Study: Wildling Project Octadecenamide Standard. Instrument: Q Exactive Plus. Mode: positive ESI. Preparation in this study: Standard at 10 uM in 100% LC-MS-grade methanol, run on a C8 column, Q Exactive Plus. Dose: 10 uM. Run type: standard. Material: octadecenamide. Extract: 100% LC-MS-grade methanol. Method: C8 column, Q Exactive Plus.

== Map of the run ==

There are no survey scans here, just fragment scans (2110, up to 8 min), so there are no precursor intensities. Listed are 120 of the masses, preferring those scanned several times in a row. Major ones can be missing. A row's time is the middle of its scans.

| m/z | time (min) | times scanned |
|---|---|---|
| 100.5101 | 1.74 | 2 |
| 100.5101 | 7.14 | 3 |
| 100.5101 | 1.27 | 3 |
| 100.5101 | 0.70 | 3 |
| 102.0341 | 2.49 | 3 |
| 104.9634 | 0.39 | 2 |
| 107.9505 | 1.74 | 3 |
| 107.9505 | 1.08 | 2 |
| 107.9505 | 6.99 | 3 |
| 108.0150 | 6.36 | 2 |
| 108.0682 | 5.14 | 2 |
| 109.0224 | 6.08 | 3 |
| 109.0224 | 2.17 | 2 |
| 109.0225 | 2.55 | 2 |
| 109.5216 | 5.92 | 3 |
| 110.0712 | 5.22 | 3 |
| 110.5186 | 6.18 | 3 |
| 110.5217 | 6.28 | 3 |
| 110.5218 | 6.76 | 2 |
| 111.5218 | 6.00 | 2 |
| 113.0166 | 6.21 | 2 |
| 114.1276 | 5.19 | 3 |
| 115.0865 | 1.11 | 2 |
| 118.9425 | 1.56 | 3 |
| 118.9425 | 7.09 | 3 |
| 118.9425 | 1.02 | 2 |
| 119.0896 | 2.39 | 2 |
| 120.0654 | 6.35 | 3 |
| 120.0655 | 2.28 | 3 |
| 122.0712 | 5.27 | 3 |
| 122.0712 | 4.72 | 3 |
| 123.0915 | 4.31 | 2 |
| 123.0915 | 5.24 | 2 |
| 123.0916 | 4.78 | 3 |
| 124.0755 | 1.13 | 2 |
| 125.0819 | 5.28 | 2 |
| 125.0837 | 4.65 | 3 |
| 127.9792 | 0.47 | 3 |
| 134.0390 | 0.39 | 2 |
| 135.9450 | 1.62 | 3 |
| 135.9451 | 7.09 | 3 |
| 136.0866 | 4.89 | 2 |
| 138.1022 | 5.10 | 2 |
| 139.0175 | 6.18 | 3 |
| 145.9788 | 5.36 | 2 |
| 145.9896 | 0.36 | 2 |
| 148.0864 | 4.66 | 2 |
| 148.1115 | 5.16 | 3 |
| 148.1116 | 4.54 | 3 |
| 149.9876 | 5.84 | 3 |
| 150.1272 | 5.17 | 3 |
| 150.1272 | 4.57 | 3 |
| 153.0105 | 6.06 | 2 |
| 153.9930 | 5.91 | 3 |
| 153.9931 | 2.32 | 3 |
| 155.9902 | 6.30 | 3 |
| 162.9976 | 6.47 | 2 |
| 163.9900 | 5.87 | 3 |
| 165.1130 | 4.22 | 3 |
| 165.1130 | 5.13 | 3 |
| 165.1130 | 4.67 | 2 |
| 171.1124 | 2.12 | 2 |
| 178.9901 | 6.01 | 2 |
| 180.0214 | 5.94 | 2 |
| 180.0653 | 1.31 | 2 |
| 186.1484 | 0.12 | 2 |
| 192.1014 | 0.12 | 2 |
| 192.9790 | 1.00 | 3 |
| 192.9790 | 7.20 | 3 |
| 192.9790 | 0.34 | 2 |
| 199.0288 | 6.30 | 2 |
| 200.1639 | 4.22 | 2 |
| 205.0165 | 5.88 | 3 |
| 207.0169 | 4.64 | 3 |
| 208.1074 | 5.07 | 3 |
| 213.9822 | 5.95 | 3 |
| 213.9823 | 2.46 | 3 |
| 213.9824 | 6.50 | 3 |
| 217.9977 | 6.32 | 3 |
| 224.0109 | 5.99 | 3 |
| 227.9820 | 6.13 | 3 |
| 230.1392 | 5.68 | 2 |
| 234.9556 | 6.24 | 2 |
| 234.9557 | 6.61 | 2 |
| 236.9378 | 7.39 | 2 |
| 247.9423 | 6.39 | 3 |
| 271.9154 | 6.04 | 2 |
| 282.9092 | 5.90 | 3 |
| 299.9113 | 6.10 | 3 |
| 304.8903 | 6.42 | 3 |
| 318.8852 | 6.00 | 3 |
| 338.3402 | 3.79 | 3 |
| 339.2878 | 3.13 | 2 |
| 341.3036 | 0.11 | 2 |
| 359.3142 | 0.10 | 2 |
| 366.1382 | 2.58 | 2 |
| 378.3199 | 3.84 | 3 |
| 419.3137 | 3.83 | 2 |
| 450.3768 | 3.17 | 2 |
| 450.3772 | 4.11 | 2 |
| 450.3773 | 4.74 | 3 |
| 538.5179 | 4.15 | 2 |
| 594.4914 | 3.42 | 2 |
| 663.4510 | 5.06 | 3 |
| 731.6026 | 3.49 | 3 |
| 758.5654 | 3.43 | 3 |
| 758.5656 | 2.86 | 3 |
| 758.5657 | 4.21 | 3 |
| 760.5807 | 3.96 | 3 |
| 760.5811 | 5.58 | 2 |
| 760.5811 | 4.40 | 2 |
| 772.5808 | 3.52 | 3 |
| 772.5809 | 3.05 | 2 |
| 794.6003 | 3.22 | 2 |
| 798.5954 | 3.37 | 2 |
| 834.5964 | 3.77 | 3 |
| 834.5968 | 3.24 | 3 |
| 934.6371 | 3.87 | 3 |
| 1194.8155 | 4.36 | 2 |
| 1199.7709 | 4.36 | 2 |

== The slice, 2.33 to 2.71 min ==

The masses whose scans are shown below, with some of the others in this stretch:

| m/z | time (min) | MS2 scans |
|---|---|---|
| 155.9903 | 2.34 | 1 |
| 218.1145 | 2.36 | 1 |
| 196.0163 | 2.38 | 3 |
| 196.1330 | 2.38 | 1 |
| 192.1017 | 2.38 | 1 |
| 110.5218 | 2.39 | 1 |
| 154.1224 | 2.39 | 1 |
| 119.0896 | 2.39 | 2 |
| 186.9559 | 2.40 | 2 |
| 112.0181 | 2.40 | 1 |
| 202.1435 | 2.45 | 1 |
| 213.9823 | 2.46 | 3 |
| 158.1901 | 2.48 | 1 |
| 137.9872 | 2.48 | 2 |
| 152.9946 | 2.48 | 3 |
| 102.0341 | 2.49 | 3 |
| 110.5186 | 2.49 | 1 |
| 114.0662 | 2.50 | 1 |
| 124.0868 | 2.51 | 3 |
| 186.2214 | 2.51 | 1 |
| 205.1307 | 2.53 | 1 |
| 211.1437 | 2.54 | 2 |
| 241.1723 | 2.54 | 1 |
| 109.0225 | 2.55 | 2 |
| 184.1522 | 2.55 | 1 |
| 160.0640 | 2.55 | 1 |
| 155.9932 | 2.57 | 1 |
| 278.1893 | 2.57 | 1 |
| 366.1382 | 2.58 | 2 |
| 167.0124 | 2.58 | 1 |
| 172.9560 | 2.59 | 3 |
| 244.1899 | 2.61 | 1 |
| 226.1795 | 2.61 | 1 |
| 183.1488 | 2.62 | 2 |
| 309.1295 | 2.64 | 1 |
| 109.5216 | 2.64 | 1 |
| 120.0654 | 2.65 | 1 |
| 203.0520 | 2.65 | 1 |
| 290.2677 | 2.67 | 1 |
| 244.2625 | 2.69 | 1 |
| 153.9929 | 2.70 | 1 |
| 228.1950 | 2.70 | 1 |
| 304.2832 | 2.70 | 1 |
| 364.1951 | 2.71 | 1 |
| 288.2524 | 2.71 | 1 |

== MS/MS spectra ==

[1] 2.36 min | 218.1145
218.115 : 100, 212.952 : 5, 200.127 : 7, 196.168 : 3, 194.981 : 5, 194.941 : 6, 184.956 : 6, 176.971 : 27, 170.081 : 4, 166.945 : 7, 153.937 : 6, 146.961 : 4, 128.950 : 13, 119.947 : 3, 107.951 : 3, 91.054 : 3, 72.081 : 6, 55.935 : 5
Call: Ion formula C11H17NNaO2+; adduct and structure open. Another ion of the same compound would help confirm this.

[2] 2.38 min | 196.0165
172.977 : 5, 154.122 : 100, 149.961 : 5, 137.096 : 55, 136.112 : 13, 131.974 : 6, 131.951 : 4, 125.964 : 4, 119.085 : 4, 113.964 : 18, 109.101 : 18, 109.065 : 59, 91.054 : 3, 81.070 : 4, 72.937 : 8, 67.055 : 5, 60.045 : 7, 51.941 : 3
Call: Reads as inorganic or metal-containing ion. A better scan would help confirm this.

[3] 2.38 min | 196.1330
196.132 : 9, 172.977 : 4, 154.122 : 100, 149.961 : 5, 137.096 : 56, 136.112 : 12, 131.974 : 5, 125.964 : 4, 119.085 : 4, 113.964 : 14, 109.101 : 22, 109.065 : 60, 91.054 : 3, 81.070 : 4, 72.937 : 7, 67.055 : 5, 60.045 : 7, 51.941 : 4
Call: Ion formula C11H18NO2+; adduct and structure open.
Annotated peaks:
196.132 C11H18NO2+ precursor
154.122 C9H16NO+ (C2H2O lost)
137.096 C9H13O+ (C2H5NO lost)
136.112 C9H14N+ (C2H4O2 lost)
119.085 C9H11+ (C2H7NO2 lost)
109.101 C8H13+ (C3H5NO2 lost)
109.065 C7H9O+ (C4H9NO lost)
67.055 C5H7+
60.045 C2H6NO+

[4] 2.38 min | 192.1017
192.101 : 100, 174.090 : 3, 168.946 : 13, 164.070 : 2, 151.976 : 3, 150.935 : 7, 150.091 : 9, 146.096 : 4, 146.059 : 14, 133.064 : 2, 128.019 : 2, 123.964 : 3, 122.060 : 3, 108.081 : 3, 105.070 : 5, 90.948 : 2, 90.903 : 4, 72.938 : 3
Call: Ion formula C11H14NO2+; adduct and structure open.

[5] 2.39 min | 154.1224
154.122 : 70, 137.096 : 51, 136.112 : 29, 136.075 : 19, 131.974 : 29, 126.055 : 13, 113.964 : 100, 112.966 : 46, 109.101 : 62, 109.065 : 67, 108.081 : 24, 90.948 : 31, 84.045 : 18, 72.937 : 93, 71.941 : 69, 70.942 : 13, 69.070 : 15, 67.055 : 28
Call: Ion formula C9H16NO+; adduct and structure open.

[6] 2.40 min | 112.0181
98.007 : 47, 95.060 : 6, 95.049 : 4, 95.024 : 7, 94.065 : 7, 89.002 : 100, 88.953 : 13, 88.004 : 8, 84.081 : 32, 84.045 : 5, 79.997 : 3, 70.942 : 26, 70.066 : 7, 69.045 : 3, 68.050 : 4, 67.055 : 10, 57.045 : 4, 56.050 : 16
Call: No confident formula. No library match.

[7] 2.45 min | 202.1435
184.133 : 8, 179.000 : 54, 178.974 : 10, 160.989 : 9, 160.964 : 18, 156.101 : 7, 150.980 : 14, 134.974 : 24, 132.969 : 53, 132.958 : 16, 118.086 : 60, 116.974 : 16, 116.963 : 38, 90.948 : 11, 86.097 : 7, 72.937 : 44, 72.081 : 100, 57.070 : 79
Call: C10H20NO3+; most likely C10H19NO3 as [M+H]+. No structure assigned. Much of the strong signal is not assigned to this ion.

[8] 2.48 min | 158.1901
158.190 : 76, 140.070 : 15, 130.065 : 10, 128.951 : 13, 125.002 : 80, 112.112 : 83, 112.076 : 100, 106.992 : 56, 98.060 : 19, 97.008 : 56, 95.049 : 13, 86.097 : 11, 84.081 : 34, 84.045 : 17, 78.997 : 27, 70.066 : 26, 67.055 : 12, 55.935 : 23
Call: Low-mass fragments fit 86.097 C5H12N+. No confident formula. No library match.

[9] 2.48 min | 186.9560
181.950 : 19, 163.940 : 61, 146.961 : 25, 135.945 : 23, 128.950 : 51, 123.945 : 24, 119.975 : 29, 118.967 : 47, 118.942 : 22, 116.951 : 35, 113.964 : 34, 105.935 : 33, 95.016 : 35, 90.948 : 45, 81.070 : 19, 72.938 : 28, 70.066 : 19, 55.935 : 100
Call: Reads as inorganic or metal-containing ion.

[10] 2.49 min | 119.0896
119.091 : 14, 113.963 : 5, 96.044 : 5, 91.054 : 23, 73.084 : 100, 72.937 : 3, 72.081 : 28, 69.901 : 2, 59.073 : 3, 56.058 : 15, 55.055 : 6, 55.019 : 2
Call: Precursor loses CH2O2 to 73.084. No confident formula. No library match.

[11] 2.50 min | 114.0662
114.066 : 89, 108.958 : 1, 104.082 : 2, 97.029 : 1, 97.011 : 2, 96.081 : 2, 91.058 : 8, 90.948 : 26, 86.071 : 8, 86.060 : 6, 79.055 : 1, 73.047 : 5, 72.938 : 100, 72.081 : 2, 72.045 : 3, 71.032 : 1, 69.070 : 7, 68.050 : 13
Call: Ion formula probably C4H8N3O+. A better scan would help confirm this.

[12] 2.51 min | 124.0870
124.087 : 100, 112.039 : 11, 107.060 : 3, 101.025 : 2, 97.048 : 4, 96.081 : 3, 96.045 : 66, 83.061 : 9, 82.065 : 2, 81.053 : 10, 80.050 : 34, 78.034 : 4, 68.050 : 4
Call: Ion formula C6H10N3+; adduct and structure open. A better scan would help confirm this.

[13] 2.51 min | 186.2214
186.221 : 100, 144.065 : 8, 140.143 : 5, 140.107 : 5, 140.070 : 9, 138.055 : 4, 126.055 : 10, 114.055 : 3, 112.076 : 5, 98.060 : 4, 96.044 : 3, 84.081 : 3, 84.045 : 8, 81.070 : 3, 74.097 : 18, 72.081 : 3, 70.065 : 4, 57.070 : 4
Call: Ion formula probably C12H28N+. The call may need more than this one scan.

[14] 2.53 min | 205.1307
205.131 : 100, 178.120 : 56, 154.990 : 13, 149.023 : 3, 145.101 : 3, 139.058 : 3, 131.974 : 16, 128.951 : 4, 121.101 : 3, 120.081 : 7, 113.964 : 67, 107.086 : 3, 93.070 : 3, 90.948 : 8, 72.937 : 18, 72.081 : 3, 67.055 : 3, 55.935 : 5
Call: Ion formula C10H18N2NaO+; adduct and structure open. Another ion of the same compound would help confirm this.

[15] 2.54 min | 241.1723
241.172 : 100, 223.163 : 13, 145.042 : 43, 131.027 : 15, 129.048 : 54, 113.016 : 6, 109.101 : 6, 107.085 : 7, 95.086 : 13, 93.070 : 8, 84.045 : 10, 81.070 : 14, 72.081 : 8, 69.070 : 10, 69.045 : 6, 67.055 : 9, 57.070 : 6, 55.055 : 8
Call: Precursor loses H2O to 223.163. Low-mass fragments fit 109.101 C8H13+, 107.085 C8H11+, 95.086 C7H11+, 93.070 C7H9+, 81.070 C6H9+, 72.081 C4H10N+, 69.070 C5H9+, 69.045 C3H5N2+, 67.055 C5H7+, 57.070 C4H9+, 55.055 C4H7+. No confident formula. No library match.

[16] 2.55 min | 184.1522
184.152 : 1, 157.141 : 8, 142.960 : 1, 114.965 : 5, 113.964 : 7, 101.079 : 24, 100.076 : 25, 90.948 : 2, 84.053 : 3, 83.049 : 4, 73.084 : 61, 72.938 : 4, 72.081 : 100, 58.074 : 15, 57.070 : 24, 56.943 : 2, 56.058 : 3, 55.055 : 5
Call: C10H19N2O+; most likely C10H18N2O as [M+H]+. No structure assigned. What was isolated is the M+1 isotope of that ion.

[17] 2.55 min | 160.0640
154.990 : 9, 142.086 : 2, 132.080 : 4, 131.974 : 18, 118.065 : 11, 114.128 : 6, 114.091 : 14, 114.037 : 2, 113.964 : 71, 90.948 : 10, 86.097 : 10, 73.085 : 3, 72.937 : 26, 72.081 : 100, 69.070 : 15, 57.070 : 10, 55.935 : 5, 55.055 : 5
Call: Low-mass fragments fit 118.065 C8H8N+, 72.081 C4H10N+, 69.070 C5H9+, 57.070 C4H9+. No confident formula. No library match.

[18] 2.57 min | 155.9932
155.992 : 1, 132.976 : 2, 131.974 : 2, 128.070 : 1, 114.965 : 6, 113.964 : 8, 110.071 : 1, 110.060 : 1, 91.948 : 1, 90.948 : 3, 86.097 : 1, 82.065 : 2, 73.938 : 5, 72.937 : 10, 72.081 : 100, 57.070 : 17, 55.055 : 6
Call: No confident formula. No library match.

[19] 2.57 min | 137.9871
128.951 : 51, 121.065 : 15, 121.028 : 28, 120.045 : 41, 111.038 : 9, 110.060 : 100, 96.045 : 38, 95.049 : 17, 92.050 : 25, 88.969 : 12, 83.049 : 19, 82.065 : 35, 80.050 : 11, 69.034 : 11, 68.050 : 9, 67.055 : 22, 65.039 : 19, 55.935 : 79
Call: No confident formula. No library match.

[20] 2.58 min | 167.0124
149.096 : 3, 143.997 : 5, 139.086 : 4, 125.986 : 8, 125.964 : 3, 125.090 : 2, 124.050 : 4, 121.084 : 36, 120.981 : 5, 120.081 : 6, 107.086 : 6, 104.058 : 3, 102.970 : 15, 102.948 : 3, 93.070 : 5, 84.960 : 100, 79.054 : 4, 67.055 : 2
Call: No confident formula. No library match.

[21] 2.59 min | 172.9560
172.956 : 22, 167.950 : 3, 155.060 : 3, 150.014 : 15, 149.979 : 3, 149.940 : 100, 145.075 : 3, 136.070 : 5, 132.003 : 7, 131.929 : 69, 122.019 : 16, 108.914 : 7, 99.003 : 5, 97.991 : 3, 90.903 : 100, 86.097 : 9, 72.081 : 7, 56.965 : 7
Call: Reads as inorganic or metal-containing ion.

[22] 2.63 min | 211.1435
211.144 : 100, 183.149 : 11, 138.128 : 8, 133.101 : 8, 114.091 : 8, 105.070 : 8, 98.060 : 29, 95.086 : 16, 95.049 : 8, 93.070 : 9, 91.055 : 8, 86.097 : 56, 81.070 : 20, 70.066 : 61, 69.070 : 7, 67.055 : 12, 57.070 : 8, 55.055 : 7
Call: Likely Cyclo(proline-leucine), CC(C)CC1NC(=O)C2CCCN2C1=O or a close isomer (C11H18N2O2, [M+H]+). Likely class: Carboxylic acids and derivatives.
Annotated peaks:
211.144 C11H19N2O2+ precursor
183.149 C10H19N2O+ (CO lost)
138.128 C9H16N+ (C2H3NO2 lost)
133.101 C10H13+ (CH6N2O2 lost)
114.091 C6H12NO+ (C5H7NO lost)
105.070 C8H9+
98.060 C5H8NO+
95.086 C7H11+
95.049 C6H7O+
93.070 C7H9+
91.055 C7H7+
86.097 C5H12N+
81.070 C6H9+
70.066 C4H8N+
69.070 C5H9+
67.055 C5H7+
57.070 C4H9+
55.055 C4H7+
Chance of each structure for C11H18N2O2 [M+H]+:
Cyclo(proline-leucine), CC(C)CC1NC(=O)C2CCCN2C1=O: 48%
none of these: 52%

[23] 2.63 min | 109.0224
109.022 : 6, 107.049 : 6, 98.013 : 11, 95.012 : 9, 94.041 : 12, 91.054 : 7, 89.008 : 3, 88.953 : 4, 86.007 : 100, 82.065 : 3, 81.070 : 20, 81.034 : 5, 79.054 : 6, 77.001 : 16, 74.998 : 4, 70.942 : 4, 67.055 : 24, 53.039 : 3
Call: No confident formula. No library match.

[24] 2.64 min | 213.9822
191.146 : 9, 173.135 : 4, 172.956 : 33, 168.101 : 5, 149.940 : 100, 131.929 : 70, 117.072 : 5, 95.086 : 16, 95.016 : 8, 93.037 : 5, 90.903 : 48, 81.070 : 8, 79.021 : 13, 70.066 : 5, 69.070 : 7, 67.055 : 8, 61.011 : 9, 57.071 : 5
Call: Reads as inorganic or metal-containing ion.

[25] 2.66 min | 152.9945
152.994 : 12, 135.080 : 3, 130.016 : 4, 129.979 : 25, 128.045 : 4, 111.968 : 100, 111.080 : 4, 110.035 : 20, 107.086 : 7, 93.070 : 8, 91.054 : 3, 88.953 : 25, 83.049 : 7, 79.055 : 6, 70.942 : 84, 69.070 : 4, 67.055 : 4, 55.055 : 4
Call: No confident formula. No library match.

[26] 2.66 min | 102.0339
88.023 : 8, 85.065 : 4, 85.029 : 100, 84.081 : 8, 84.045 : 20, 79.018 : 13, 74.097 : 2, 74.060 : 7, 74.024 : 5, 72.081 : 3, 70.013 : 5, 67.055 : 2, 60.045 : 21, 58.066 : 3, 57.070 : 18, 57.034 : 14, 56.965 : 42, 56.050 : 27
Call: No confident formula. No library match.

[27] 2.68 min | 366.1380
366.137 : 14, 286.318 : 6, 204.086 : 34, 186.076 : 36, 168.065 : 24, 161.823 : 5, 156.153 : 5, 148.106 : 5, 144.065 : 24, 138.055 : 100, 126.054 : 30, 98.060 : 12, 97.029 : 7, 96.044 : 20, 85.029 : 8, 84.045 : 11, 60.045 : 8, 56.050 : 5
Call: Ion formula C14H24NO10+; adduct and structure open. Likely class: Organooxygen compounds.
Annotated peaks:
366.137 C14H24NO10+ precursor
204.086 C8H14NO5+
186.076 C8H12NO4+
168.065 C8H10NO3+
144.065 C6H10NO3+
138.055 C7H8NO2+
126.054 C6H8NO2+
98.060 C5H8NO+
97.029 C5H5O2+
96.044 C5H6NO+
85.029 C4H5O2+
84.045 C4H6NO+
60.045 C2H6NO+
56.050 C3H6N+

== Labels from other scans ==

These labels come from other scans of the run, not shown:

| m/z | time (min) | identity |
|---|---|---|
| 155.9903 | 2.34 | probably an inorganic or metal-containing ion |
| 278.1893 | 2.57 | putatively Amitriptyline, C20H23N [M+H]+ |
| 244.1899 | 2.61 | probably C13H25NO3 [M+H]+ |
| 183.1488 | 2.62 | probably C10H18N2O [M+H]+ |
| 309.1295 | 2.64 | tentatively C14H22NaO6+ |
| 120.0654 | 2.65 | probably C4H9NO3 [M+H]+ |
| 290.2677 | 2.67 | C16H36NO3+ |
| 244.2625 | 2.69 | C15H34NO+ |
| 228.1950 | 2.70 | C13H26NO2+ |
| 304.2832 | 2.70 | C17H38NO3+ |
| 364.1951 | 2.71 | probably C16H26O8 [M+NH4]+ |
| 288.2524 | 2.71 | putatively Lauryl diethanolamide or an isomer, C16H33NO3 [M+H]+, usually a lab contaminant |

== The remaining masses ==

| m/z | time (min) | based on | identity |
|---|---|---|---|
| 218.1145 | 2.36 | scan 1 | probably C11H17NNaO2+ |
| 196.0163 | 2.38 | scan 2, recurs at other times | probably an inorganic or metal-containing ion (perhaps background, or a peak's tail) |
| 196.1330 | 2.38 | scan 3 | C11H18NO2+ |
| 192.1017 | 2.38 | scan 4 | probably C11H14NO2+ |
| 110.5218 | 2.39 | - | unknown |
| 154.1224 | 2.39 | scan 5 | probably C9H16NO+ |
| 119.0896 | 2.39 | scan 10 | unknown |
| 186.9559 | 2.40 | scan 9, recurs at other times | probably an inorganic or metal-containing ion (perhaps background, or a peak's tail) |
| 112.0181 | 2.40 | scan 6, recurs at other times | unknown (perhaps background, or a peak's tail) |
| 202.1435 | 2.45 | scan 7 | probably C10H19NO3 [M+H]+ (the spectrum may be mixed) |
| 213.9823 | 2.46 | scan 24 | probably an inorganic or metal-containing ion |
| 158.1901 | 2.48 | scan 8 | unknown |
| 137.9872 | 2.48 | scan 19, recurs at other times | unknown (perhaps background, or a peak's tail) |
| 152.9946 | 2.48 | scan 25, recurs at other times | unknown (perhaps background, or a peak's tail) |
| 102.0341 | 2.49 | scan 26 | unknown |
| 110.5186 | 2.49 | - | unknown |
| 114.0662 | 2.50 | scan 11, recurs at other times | tentatively C4H8N3O+ (perhaps background, or a peak's tail) |
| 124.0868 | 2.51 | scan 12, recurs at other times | probably C6H10N3+ (perhaps background, or a peak's tail) |
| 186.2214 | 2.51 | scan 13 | tentatively C12H28N+ |
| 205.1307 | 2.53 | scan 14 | probably C10H18N2NaO+ |
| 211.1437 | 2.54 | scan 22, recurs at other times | likely Cyclo(proline-leucine) or an isomer, C11H18N2O2 [M+H]+ (perhaps background, or a peak's tail) |
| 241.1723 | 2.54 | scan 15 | unknown |
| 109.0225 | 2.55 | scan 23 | unknown |
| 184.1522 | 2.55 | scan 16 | perhaps an isotope peak of C10H19N2O+ |
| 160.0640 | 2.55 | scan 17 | unknown |
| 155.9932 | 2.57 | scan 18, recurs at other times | unknown (perhaps background, or a peak's tail) |
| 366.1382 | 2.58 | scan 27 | C14H24NO10+ |
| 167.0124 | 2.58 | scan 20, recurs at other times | unknown (perhaps background, or a peak's tail) |
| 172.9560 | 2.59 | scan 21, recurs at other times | probably an inorganic or metal-containing ion (perhaps background, or a peak's tail) |
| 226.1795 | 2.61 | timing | probably [M+H-H2O]+ of the molecule that gives 244.1899 (C13H25NO3) |
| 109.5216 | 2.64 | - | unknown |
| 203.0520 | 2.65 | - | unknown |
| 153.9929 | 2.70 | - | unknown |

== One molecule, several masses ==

- At 2.61 min, 2 masses probably come from one molecule, C13H25NO3: 244.1899 [M+H]+ and 226.1795 [M+H-H2O]+.